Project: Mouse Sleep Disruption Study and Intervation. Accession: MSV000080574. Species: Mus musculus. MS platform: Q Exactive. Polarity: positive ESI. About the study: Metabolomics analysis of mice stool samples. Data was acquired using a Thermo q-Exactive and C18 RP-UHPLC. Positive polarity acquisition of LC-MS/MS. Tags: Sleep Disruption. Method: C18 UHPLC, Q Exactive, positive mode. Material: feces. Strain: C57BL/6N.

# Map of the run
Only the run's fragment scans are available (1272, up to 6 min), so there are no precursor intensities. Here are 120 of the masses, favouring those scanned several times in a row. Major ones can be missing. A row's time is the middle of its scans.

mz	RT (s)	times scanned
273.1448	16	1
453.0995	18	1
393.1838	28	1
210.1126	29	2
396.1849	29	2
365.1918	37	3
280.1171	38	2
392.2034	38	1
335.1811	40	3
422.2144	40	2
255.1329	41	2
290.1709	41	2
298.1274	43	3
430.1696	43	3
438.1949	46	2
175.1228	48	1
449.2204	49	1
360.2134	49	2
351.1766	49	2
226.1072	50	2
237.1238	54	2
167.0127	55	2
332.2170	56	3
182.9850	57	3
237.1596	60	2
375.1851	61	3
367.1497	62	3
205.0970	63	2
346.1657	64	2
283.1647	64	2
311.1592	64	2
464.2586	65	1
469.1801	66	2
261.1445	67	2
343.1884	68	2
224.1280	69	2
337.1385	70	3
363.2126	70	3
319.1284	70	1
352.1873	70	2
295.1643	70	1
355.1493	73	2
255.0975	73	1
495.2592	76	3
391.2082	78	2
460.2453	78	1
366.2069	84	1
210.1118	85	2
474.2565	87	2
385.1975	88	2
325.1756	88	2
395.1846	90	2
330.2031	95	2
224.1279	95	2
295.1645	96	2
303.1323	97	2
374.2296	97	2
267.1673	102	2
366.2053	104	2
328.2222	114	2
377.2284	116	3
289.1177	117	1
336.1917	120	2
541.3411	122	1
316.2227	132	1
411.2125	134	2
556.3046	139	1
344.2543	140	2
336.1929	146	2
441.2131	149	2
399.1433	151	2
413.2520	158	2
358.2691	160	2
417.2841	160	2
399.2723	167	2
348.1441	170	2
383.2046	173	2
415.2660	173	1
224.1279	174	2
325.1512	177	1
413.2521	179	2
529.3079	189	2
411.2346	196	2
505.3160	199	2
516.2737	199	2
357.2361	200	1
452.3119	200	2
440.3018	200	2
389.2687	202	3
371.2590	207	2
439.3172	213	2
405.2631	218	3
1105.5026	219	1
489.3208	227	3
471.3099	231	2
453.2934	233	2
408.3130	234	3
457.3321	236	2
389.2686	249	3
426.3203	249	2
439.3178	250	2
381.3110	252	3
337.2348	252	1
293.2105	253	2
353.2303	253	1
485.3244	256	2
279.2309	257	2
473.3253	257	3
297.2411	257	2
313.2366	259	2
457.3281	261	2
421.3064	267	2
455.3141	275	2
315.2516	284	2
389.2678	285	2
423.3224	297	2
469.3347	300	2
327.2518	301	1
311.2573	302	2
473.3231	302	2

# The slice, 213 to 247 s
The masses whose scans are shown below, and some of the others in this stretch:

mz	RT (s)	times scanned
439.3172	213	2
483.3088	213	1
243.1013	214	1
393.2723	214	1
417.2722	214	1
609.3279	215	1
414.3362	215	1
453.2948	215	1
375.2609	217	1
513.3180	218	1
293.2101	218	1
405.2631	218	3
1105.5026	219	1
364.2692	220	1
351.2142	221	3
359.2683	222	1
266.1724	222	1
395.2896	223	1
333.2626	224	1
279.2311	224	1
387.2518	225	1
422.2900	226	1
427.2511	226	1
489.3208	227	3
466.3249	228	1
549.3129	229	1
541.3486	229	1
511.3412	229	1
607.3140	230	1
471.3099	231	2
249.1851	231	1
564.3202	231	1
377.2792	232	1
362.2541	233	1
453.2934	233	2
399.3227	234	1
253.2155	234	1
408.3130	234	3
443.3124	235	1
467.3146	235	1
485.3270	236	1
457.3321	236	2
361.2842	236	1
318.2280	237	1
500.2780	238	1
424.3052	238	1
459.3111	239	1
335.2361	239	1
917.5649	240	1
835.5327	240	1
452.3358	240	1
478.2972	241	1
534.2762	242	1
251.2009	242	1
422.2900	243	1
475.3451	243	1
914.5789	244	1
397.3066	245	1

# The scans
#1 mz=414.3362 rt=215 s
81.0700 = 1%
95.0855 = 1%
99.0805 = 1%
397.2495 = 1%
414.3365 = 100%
The ion is C27H44NO2+. Estimated probability 0.91.
Assigned peaks:
  81.0700 = C6H9+
  95.0855 = C7H11+
  99.0805 = C6H11O+
  414.3365 = precursor

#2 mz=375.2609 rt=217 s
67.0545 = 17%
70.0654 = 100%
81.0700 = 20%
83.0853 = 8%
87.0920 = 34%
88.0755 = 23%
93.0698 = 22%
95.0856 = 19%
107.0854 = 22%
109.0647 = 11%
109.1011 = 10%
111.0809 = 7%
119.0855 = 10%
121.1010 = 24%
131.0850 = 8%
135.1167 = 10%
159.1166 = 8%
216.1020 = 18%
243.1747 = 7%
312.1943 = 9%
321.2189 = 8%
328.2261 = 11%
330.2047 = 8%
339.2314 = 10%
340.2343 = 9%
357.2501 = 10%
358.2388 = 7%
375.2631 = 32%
The ion is C22H35N2O3+. Estimated probability 0.99.
Assigned peaks:
  67.0545 = C5H7+
  70.0654 = C4H8N+
  81.0700 = C6H9+
  83.0853 = C6H11+
  87.0920 = C4H11N2+
  88.0755 = C4H10NO+
  93.0698 = C7H9+
  95.0856 = C7H11+
  107.0854 = C8H11+
  109.0647 = C7H9O+
  109.1011 = C8H13+
  111.0809 = C7H11O+
  119.0855 = C9H11+
  121.1010 = C9H13+
  131.0850 = C10H11+
  135.1167 = C10H15+
  159.1166 = C12H15+
  216.1020 = C13H14NO2+
  243.1747 = C17H23O+
  312.1943 = C20H26NO2+
  321.2189 = C18H29N2O3+ (loss of C4H6)
  328.2261 = C21H30NO2+ (loss of CH5NO)
  330.2047 = C20H28NO3+ (loss of C2H7N)
  358.2388 = C22H32NO3+ (loss of NH3)
  375.2631 = precursor

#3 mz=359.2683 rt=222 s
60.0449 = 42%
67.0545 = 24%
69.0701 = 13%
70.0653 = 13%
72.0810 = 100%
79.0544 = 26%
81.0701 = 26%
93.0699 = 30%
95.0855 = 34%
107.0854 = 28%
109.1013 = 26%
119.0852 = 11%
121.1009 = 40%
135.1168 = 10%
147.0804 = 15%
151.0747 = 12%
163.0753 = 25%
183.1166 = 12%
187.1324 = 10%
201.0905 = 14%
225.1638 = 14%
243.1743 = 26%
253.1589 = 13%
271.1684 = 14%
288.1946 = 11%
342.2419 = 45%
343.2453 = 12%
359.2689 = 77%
Best ion formula, uncertain: C22H35N2O2+. Estimated probability 0.54.
Assigned peaks:
  60.0449 = C2H6NO+
  67.0545 = C5H7+
  69.0701 = C5H9+
  70.0653 = C4H8N+
  72.0810 = C4H10N+
  79.0544 = C6H7+
  81.0701 = C6H9+
  93.0699 = C7H9+
  95.0855 = C7H11+
  107.0854 = C8H11+
  109.1013 = C8H13+
  119.0852 = C9H11+
  121.1009 = C9H13+
  135.1168 = C10H15+
  147.0804 = C10H11O+
  151.0747 = C9H11O2+
  163.0753 = C10H11O2+
  183.1166 = C14H15+
  201.0905 = C13H13O2+
  225.1638 = C17H21+
  243.1743 = C17H23O+
  271.1684 = C18H23O2+ (loss of C4H12N2)
  288.1946 = C18H26NO2+ (loss of C4H9N)
  342.2419 = C22H32NO2+ (loss of NH3)
  359.2689 = precursor

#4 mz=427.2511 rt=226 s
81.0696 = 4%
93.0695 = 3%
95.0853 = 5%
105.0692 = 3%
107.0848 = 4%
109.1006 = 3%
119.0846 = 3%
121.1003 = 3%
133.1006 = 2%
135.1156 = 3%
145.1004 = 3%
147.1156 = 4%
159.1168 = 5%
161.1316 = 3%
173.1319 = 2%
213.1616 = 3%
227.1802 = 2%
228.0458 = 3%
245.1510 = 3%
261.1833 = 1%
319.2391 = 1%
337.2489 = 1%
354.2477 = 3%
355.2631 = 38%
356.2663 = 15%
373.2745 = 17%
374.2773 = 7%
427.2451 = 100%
Fragments with one fitting formula: 159.1168 C12H15+, 109.1006 C8H13+, 105.0692 C8H9+, 95.0853 C7H11+, 93.0695 C7H9+, 81.0696 C6H9+.

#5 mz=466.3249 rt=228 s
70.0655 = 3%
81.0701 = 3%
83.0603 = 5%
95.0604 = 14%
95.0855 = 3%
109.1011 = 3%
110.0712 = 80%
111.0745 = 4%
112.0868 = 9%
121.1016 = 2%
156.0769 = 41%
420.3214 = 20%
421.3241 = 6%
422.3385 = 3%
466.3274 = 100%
The ion is C25H44N3O5+. Estimated probability 0.99.
Assigned peaks:
  81.0701 = C6H9+
  83.0603 = C4H7N2+
  95.0604 = C5H7N2+
  110.0712 = C5H8N3+
  112.0868 = C5H10N3+
  156.0769 = C6H10N3O2+
  420.3214 = C24H42N3O3+ (loss of CH2O2)
  466.3274 = precursor

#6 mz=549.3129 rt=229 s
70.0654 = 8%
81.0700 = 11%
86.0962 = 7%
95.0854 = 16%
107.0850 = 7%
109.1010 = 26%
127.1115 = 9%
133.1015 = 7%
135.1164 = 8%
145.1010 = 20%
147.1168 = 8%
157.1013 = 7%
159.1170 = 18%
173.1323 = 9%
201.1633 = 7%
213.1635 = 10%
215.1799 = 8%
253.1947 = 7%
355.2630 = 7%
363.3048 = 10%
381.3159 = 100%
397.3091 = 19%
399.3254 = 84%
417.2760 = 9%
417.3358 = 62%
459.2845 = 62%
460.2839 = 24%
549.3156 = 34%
Best ion formula, uncertain: C27H46N2NaO8+. Another ion of the same compound would help confirm this. Estimated probability 0.71.
Assigned peaks:
  70.0654 = C4H8N+
  81.0700 = C6H9+
  86.0962 = C5H12N+
  95.0854 = C7H11+
  107.0850 = C8H11+
  109.1010 = C8H13+
  127.1115 = C8H15O+
  133.1015 = C10H13+
  135.1164 = C10H15+
  145.1010 = C11H13+
  147.1168 = C11H15+
  157.1013 = C12H13+
  159.1170 = C12H15+
  173.1323 = C13H17+
  201.1633 = C15H21+
  213.1635 = C16H21+
  215.1799 = C16H23+
  253.1947 = C19H25+
  397.3091 = C25H42NaO2+
  399.3254 = C25H44NaO2+
  417.2760 = C24H37N2O4+
  417.3358 = C25H46NaO3+
  460.2839 = C27H40O6+•
  549.3156 = precursor

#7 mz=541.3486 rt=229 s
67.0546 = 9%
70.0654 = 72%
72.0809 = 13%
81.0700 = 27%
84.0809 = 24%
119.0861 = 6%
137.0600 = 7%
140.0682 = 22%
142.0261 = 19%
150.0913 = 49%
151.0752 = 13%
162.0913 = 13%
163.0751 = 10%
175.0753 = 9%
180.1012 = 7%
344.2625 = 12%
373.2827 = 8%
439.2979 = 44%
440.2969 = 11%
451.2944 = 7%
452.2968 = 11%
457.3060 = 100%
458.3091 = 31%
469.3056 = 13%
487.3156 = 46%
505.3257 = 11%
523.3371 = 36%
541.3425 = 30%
Best formula C28H48N2O8 as [M+H]+; not identified further.
Assigned peaks:
  67.0546 = C5H7+
  70.0654 = C4H8N+
  72.0809 = C4H10N+
  81.0700 = C6H9+
  84.0809 = C5H10N+
  119.0861 = C9H11+
  137.0600 = C8H9O2+
  142.0261 = C6H6O4+•
  150.0913 = C9H12NO+
  151.0752 = C9H11O2+
  162.0913 = C10H12NO+
  163.0751 = C10H11O2+
  175.0753 = C11H11O2+
  180.1012 = C10H14NO2+
  373.2827 = C23H37N2O2+
  440.2969 = C24H42NO6+
  451.2944 = C28H39N2O3+
  452.2968 = C25H42NO6+ (loss of C3H7NO2)
  457.3060 = C27H41N2O4+
  469.3056 = C28H41N2O4+
  487.3156 = C28H43N2O5+ (loss of 3 H2O)
  505.3257 = C28H45N2O6+ (loss of 2 H2O)
  523.3371 = C28H47N2O7+ (loss of H2O)
  541.3425 = precursor

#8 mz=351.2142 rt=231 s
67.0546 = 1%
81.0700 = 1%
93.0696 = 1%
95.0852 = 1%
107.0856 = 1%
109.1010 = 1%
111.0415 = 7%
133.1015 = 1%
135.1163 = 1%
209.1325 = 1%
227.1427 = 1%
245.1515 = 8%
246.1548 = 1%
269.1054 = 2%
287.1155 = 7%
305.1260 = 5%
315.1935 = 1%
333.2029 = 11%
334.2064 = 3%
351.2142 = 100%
Ion C18H32NaO5+, likely [M+Na]+ of C18H32O5; structure open. Estimated probability 0.97.
Assigned peaks:
  67.0546 = C5H7+
  81.0700 = C6H9+
  93.0696 = C7H9+
  95.0852 = C7H11+
  107.0856 = C8H11+
  109.1010 = C8H13+
  111.0415 = C4H8NaO2+
  133.1015 = C10H13+
  135.1163 = C10H15+
  209.1325 = C16H17+
  227.1427 = C16H19O+
  333.2029 = C18H30NaO4+ (loss of H2O)
  351.2142 = precursor

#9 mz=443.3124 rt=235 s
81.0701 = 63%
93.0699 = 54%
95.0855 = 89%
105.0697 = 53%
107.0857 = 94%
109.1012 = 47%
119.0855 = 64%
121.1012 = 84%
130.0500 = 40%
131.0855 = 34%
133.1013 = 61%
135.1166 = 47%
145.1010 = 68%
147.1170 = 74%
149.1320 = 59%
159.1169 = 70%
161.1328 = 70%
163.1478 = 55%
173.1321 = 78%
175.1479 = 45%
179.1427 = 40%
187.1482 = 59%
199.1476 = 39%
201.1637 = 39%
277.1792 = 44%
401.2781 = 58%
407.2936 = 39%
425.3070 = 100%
The ion is C28H43O4+. Estimated probability 1.00.
Assigned peaks:
  81.0701 = C6H9+
  93.0699 = C7H9+
  95.0855 = C7H11+
  105.0697 = C8H9+
  107.0857 = C8H11+
  109.1012 = C8H13+
  119.0855 = C9H11+
  121.1012 = C9H13+
  131.0855 = C10H11+
  133.1013 = C10H13+
  135.1166 = C10H15+
  145.1010 = C11H13+
  147.1170 = C11H15+
  149.1320 = C11H17+
  159.1169 = C12H15+
  161.1328 = C12H17+
  163.1478 = C12H19+
  173.1321 = C13H17+
  175.1479 = C13H19+
  179.1427 = C12H19O+
  187.1482 = C14H19+
  199.1476 = C15H19+
  201.1637 = C15H21+
  277.1792 = C17H25O3+
  407.2936 = C28H39O2+ (loss of 2 H2O)
  425.3070 = C28H41O3+ (loss of H2O)

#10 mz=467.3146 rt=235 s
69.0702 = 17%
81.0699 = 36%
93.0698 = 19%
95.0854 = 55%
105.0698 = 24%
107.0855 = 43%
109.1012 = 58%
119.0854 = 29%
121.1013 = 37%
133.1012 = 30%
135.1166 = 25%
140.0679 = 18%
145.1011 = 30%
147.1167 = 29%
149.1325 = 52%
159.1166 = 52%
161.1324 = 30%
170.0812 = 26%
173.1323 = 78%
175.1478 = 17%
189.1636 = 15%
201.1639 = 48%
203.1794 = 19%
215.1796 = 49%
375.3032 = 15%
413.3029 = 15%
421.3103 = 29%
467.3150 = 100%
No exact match. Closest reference: enoxolone, CC1(C(=O)O)CCC2(C)CCC3(C)C(=CC(=O)C4C5(C)CCC(O)C(C)(C)C5CCC43C)C2C1 ([M+H-H2O]+ 453.3363), shifted by +13.9793 (+O -H2). Ion formula C30H43O4+. The scaffold is a hypothesis.
Assigned peaks:
  69.0702 = C5H9+
  81.0699 = C6H9+
  93.0698 = C7H9+
  95.0854 = C7H11+
  105.0698 = C8H9+
  107.0855 = C8H11+
  109.1012 = C8H13+
  119.0854 = C9H11+
  121.1013 = C9H13+
  133.1012 = C10H13+
  135.1166 = C10H15+
  145.1011 = C11H13+
  147.1167 = C11H15+
  149.1325 = C11H17+
  159.1166 = C12H15+
  161.1324 = C12H17+
  173.1323 = C13H17+
  175.1478 = C13H19+
  189.1636 = C14H21+
  201.1639 = C15H21+
  421.3103 = C29H41O2+ (loss of CH2O2)
  467.3150 = precursor

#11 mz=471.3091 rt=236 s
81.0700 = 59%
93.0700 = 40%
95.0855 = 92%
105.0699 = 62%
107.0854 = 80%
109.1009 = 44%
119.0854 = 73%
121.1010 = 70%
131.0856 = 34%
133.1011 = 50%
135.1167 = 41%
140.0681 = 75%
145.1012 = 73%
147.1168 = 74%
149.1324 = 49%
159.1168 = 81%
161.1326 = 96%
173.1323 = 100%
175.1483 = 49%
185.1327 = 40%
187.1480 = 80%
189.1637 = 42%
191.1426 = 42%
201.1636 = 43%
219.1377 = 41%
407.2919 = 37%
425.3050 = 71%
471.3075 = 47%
Level 3: related to the [M+H]+ ion of a known compound, CC1(C(=O)O)CCC2(C)CCC3(C)C(=C2C1)CC(=O)C1C2(C)CCC(=O)C(C)(C)C2CCC13C, with +O -CH2 (+1.9793 Da). Formula C29H42O5, [M+H]+. The scaffold is a hypothesis.
Assigned peaks:
  81.0700 = C6H9+
  93.0700 = C7H9+
  95.0855 = C7H11+
  105.0699 = C8H9+
  107.0854 = C8H11+
  109.1009 = C8H13+
  119.0854 = C9H11+
  121.1010 = C9H13+
  131.0856 = C10H11+
  133.1011 = C10H13+
  135.1167 = C10H15+
  145.1012 = C11H13+
  147.1168 = C11H15+
  149.1324 = C11H17+
  159.1168 = C12H15+
  161.1326 = C12H17+
  173.1323 = C13H17+
  175.1483 = C13H19+
  187.1480 = C14H19+
  189.1637 = C14H21+
  191.1426 = C13H19O+
  219.1377 = C14H19O2+
  425.3050 = C28H41O3+ (loss of CH2O2)
  471.3075 = precursor

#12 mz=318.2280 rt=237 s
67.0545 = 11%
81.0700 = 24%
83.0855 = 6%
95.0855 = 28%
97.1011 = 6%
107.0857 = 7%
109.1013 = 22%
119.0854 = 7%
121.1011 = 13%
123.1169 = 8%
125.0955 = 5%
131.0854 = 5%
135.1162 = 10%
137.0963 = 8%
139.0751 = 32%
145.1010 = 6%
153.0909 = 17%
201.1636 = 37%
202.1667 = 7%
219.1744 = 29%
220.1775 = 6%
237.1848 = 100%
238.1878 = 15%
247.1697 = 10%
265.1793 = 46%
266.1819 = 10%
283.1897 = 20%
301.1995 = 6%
Ion C16H32NO5+, likely [M+NH4]+ of C16H28O5; structure open. Estimated probability 0.99.
Assigned peaks:
  67.0545 = C5H7+
  81.0700 = C6H9+
  83.0855 = C6H11+
  95.0855 = C7H11+
  97.1011 = C7H13+
  107.0857 = C8H11+
  109.1013 = C8H13+
  119.0854 = C9H11+
  121.1011 = C9H13+
  123.1169 = C9H15+
  125.0955 = C8H13O+
  131.0854 = C10H11+
  135.1162 = C10H15+
  137.0963 = C9H13O+
  139.0751 = C8H11O2+
  145.1010 = C11H13+
  153.0909 = C9H13O2+
  201.1636 = C15H21+
  219.1744 = C15H23O+
  237.1848 = C15H25O2+
  247.1697 = C16H23O2+
  265.1793 = C16H25O3+ (loss of 2 H2O + NH3)
  283.1897 = C16H27O4+ (loss of H2O + NH3)
  301.1995 = C16H29O5+ (loss of NH3)

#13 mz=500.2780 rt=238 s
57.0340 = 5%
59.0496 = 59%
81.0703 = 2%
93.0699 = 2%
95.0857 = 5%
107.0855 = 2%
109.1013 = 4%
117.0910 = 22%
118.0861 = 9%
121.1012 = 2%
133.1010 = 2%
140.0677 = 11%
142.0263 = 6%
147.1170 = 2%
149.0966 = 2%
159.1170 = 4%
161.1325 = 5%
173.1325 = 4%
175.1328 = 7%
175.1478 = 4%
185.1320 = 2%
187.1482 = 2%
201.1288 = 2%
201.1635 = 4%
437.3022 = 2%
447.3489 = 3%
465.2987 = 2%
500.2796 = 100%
Best ion formula, uncertain: C27H43NNaO4S+. Another ion of the same compound would help confirm this. Estimated probability 0.67.
Assigned peaks:
  57.0340 = C3H5O+
  59.0496 = C3H7O+
  95.0857 = C7H11+
  109.1013 = C8H13+
  117.0910 = C6H13O2+
  118.0861 = C5H12NO2+
  133.1010 = C10H13+
  140.0677 = C5H11NNaO2+
  142.0263 = C7H5NNaO+
  159.1170 = C12H15+
  161.1325 = C12H17+
  173.1325 = C13H17+
  175.1328 = C9H19O3+
  175.1478 = C13H19+
  201.1635 = C15H21+
  500.2796 = precursor

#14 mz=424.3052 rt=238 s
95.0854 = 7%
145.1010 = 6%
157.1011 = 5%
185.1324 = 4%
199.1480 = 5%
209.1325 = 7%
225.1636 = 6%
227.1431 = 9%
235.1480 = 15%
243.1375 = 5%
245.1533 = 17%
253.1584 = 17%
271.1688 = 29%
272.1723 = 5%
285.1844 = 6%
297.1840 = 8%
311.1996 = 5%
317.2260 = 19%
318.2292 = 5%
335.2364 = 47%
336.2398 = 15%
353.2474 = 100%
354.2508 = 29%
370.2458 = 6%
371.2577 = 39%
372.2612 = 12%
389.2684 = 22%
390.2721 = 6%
Tentatively 7-Ketodeoxycholic acid, CC(CCC(=O)O)C1CCC2C3C(=O)CC4CC(O)CCC4(C)C3CC(O)C12C (C24H38O5, [M+NH4]+). Estimated probability 0.67. Class: Steroids and steroid derivatives.
Assigned peaks:
  95.0854 = C7H11+
  145.1010 = C11H13+
  157.1011 = C12H13+
  185.1324 = C14H17+
  199.1480 = C15H19+
  209.1325 = C16H17+
  225.1636 = C17H21+
  227.1431 = C16H19O+
  311.1996 = C21H27O2+
  335.2364 = C24H31O+
  353.2474 = C24H33O2+
  371.2577 = C24H35O3+ (loss of 2 H2O + NH3)
  389.2684 = C24H37O4+ (loss of H2O + NH3)
Chance of each structure for C24H38O5 [M+NH4]+:
  7-Ketodeoxycholic acid, CC(CCC(=O)O)C1CCC2C3C(=O)CC4CC(O)CCC4(C)C3CC(O)C12C 67%
  other 33%

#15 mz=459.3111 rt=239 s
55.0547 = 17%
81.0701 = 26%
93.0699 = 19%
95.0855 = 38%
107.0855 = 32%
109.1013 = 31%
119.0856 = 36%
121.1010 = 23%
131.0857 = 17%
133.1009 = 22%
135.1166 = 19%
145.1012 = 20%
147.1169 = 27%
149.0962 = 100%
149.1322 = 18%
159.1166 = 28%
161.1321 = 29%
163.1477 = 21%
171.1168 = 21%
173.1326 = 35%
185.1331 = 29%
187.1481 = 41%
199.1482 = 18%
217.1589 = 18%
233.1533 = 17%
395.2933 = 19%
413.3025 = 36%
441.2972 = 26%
The ion is C28H43O5+. Estimated probability 1.00.
Assigned peaks:
  55.0547 = C4H7+
  81.0701 = C6H9+
  93.0699 = C7H9+
  95.0855 = C7H11+
  107.0855 = C8H11+
  109.1013 = C8H13+
  119.0856 = C9H11+
  121.1010 = C9H13+
  131.0857 = C10H11+
  133.1009 = C10H13+
  135.1166 = C10H15+
  145.1012 = C11H13+
  147.1169 = C11H15+
  149.0962 = C10H13O+
  149.1322 = C11H17+
  159.1166 = C12H15+
  161.1321 = C12H17+
  163.1477 = C12H19+
  171.1168 = C13H15+
  173.1326 = C13H17+
  185.1331 = C14H17+
  187.1481 = C14H19+
  199.1482 = C15H19+
  217.1589 = C15H21O+
  233.1533 = C15H21O2+
  395.2933 = C27H39O2+ (loss of CH2O2 + H2O)
  413.3025 = C27H41O3+ (loss of CH2O2)
  441.2972 = C28H41O4+ (loss of H2O)

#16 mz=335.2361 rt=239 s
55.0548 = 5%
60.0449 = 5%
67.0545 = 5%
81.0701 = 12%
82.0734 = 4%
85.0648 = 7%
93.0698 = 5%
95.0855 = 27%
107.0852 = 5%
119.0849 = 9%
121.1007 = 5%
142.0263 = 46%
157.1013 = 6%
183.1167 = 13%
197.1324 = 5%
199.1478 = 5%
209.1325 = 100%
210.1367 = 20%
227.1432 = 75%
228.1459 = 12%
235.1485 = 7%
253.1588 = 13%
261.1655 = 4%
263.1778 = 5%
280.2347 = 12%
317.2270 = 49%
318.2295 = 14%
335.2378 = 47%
Best ion formula, uncertain: C24H31O+. Possibly formed in the source. Estimated probability 0.73.
Assigned peaks:
  55.0548 = C4H7+
  67.0545 = C5H7+
  81.0701 = C6H9+
  85.0648 = C5H9O+
  93.0698 = C7H9+
  95.0855 = C7H11+
  107.0852 = C8H11+
  119.0849 = C9H11+
  121.1007 = C9H13+
  157.1013 = C12H13+
  183.1167 = C14H15+
  197.1324 = C15H17+
  199.1478 = C15H19+
  209.1325 = C16H17+
  227.1432 = C16H19O+
  235.1485 = C18H19+
  253.1588 = C18H21O+ (loss of C6H10)
  261.1655 = C20H21+ (loss of C4H10O)
  263.1778 = C20H23+ (loss of C4H8O)
  317.2270 = C24H29+ (loss of H2O)
  335.2378 = precursor

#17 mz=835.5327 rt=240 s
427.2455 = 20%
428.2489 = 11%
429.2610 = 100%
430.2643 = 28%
Elutes with scan 14, and the two masses fit one molecule, C24H38O5, as [M+NH4]+ there and [2M+Na]+ here. That would make the ion C48H76NaO10+.

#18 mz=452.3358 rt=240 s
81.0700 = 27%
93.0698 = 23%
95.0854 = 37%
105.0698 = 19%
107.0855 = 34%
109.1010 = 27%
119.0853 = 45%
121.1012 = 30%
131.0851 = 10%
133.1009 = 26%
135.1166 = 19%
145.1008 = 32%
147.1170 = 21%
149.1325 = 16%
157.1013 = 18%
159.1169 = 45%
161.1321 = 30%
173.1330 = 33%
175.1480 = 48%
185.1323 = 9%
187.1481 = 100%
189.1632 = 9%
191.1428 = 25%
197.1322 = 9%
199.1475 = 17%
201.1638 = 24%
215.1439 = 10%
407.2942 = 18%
The ion is C26H46NO5+. Estimated probability 0.99.
Assigned peaks:
  81.0700 = C6H9+
  93.0698 = C7H9+
  95.0854 = C7H11+
  105.0698 = C8H9+
  107.0855 = C8H11+
  109.1010 = C8H13+
  119.0853 = C9H11+
  121.1012 = C9H13+
  131.0851 = C10H11+
  133.1009 = C10H13+
  135.1166 = C10H15+
  145.1008 = C11H13+
  147.1170 = C11H15+
  149.1325 = C11H17+
  157.1013 = C12H13+
  159.1169 = C12H15+
  161.1321 = C12H17+
  173.1330 = C13H17+
  175.1480 = C13H19+
  185.1323 = C14H17+
  187.1481 = C14H19+
  189.1632 = C14H21+
  191.1428 = C13H19O+
  197.1322 = C15H17+
  199.1475 = C15H19+
  201.1638 = C15H21+
  215.1439 = C15H19O+

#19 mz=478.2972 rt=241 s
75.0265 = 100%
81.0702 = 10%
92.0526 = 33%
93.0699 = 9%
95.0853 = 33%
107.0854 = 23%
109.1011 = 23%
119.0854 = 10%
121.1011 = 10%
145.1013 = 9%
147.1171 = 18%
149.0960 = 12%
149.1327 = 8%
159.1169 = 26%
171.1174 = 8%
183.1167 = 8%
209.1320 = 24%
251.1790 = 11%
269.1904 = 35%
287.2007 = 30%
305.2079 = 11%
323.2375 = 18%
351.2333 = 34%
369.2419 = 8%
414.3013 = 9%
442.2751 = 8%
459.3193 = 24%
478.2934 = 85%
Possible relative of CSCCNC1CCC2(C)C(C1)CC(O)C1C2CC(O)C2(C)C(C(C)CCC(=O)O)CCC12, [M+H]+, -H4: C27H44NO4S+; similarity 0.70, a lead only. Formula candidates: C27H44NO4S+, score 0.64. Assuming C27H44NO4S+: fragments: 442.2751 C27H40NO2S+, 369.2419 C24H33O3+, 323.2375 C23H31O+, 287.2007 C19H27O2+, 269.1904 C19H25O+, 251.1790 C19H23+, 209.1320 C16H17+, 183.1167 C14H15+, 171.1174 C13H15+, 159.1169 C12H15+, 149.1327 C11H17+, 149.0960 C10H13O+, 147.1171 C11H15+, 145.1013 C11H13+, 121.1011 C9H13+, 119.0854 C9H11+, 109.1011 C8H13+, 107.0854 C8H11+, 95.0853 C7H11+, 93.0699 C7H9+, 92.0526 C3H10NS+, 81.0702 C6H9+, 75.0265 C3H7S+.

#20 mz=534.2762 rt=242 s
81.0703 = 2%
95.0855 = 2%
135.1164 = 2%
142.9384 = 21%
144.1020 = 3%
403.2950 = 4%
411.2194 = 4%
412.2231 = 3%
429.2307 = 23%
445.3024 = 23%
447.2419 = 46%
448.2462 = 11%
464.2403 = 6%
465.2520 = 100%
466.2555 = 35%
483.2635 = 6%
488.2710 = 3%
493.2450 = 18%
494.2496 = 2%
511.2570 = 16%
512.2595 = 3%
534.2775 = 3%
Formula candidates: C29H41KN3O4+, score 0.61. The first would be C29H41N3O4 as [M+K]+. Assuming C29H41KN3O4+: assigned product ions: 493.2450 C27H38KN2O4+, 465.2520 C26H38KN2O3+, 447.2419 C26H36KN2O2+, 429.2307 C26H34KN2O+.

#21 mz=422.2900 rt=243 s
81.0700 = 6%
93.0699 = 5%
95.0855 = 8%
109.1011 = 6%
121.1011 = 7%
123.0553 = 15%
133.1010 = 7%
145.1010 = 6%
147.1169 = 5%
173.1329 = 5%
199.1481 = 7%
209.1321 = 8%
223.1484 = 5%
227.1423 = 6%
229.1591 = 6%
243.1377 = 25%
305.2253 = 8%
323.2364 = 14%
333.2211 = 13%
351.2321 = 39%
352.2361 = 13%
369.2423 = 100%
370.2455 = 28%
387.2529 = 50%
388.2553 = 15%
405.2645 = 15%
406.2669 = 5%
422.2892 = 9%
Tentatively 3a-7,12-diketo-cholanic-acid, CC(CCC(=O)O)C1CCC2C3C(=O)CC4CC(O)CCC4(C)C3CC(=O)C12C or a related isomer (C24H36O5, [M+NH4]+). Estimated probability 0.64. Class: Steroids and steroid derivatives.
Assigned peaks:
  81.0700 = C6H9+
  93.0699 = C7H9+
  95.0855 = C7H11+
  109.1011 = C8H13+
  121.1011 = C9H13+
  133.1010 = C10H13+
  145.1010 = C11H13+
  147.1169 = C11H15+
  173.1329 = C13H17+
  199.1481 = C15H19+
  209.1321 = C16H17+
  223.1484 = C17H19+
  227.1423 = C16H19O+
  229.1591 = C16H21O+
  305.2253 = C23H29+
  323.2364 = C23H31O+
  333.2211 = C24H29O+
  351.2321 = C24H31O2+
  369.2423 = C24H33O3+ (loss of 2 H2O + NH3)
  387.2529 = C24H35O4+ (loss of H2O + NH3)
  405.2645 = C24H37O5+ (loss of NH3)
  422.2892 = precursor
Chance of each structure for C24H36O5 [M+NH4]+:
  3a-7,12-diketo-cholanic-acid, CC(CCC(=O)O)C1CCC2C3C(=O)CC4CC(O)CCC4(C)C3CC(=O)C12C 34%
  3alpha-Hydroxy-1,7-dioxo-5beta-cholan-24-oic Acid, CC(CCC(=O)O)C1CCC2C3C(=O)CC4CC(O)CC(=O)C4(C)C3CCC12C 5%
  CC(CCC(=O)O)C1CCC2C3CC(=O)C4CC(=O)CCC4(C)C3CC(O)C12C 3%
  other 58%

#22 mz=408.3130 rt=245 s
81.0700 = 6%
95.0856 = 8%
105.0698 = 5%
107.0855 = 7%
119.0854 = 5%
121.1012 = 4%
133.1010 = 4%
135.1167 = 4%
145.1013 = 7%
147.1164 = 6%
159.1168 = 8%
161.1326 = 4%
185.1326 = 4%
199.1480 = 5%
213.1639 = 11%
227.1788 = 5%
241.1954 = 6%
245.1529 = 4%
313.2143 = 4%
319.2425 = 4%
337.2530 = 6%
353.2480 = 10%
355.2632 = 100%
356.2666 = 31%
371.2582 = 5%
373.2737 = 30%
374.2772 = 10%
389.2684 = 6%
Tentatively 7alpha-hydroxy-3-oxo-5beta-cholan-24-oate, CC(CCC(=O)O)C1CCC2C3C(O)CC4CC(=O)CCC4(C)C3CCC12C or a related isomer (C24H38O4, [M+NH4]+). Estimated probability 0.68. Class: Steroids and steroid derivatives.
Assigned peaks:
  81.0700 = C6H9+
  95.0856 = C7H11+
  105.0698 = C8H9+
  107.0855 = C8H11+
  119.0854 = C9H11+
  121.1012 = C9H13+
  133.1010 = C10H13+
  145.1013 = C11H13+
  147.1164 = C11H15+
  159.1168 = C12H15+
  199.1480 = C15H19+
  213.1639 = C16H21+
  337.2530 = C24H33O+
  355.2632 = C24H35O2+ (loss of 2 H2O + NH3)
  373.2737 = C24H37O3+ (loss of H2O + NH3)

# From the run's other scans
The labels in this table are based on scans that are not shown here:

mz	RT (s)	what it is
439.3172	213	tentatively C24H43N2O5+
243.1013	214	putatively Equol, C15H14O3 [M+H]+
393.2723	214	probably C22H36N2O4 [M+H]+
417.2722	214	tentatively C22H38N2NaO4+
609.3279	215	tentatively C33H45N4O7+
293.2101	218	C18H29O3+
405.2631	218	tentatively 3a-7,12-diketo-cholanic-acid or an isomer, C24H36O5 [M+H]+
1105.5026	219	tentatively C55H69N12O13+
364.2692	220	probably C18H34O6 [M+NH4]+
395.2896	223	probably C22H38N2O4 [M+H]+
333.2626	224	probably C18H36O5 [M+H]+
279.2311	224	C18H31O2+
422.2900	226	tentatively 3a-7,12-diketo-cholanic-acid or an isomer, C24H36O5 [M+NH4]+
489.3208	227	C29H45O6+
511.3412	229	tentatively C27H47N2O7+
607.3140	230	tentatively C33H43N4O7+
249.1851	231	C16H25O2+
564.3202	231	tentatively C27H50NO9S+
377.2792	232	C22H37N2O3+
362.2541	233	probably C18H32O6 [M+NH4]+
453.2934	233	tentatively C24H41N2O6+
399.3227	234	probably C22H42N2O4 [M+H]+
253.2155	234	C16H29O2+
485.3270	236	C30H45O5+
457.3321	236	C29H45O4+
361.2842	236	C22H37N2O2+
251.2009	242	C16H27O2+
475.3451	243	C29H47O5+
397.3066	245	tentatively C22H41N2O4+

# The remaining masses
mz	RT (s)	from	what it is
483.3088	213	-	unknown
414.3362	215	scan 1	C27H44NO2+
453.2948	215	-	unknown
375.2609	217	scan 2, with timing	probably [M+H-H2O]+ of the molecule that gives 393.2723 (C22H36N2O4)
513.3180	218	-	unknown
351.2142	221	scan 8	probably C18H32O5 [M+Na]+
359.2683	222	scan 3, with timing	probably [M+H-2H2O]+ of the molecule that gives 395.2896 (C22H38N2O4)
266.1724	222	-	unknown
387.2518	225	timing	probably [M+H-H2O]+ of the molecule that gives 422.2900 (tentatively 3a-7,12-diketo-cholanic-acid or an isomer)
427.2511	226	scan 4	unknown
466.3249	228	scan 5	C25H44N3O5+
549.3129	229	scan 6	tentatively C27H46N2NaO8+
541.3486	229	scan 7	probably C28H48N2O8 [M+H]+
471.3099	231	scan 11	probably C29H42O5 [M+H]+
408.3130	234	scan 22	tentatively 7alpha-hydroxy-3-oxo-5beta-cholan-24-oate or an isomer, C24H38O4 [M+NH4]+
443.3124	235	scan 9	C28H43O4+
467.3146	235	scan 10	C30H43O4+
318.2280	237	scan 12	probably C16H28O5 [M+NH4]+
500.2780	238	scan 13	tentatively C27H43NNaO4S+
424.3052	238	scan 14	tentatively 7-Ketodeoxycholic acid, C24H38O5 [M+NH4]+
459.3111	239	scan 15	C28H43O5+
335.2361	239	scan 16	tentatively C24H31O+
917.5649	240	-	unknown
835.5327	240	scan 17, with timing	probably [2M+Na]+ of the molecule that gives 424.3052 (tentatively 7-Ketodeoxycholic acid)
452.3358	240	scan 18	C26H46NO5+
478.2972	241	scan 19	unknown
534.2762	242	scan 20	unknown
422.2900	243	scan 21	tentatively 3a-7,12-diketo-cholanic-acid or an isomer, C24H36O5 [M+NH4]+
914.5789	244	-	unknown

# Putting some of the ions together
- At 214 s, 2 masses probably come from one molecule, C22H36N2O4: 393.2723 [M+H]+ and 375.2609 [M+H-H2O]+.
- At 223 s, 2 masses probably come from one molecule, C22H38N2O4: 395.2896 [M+H]+ and 359.2683 [M+H-2H2O]+.
- At 226 s, 2 masses probably come from one molecule, tentatively 3a-7,12-diketo-cholanic-acid or an isomer (C24H36O5): 422.2900 [M+NH4]+ and 387.2518 [M+H-H2O]+.
- At 238 s, 2 masses probably come from one molecule, tentatively 7-Ketodeoxycholic acid (C24H38O5): 424.3052 [M+NH4]+ and 835.5327 [2M+Na]+.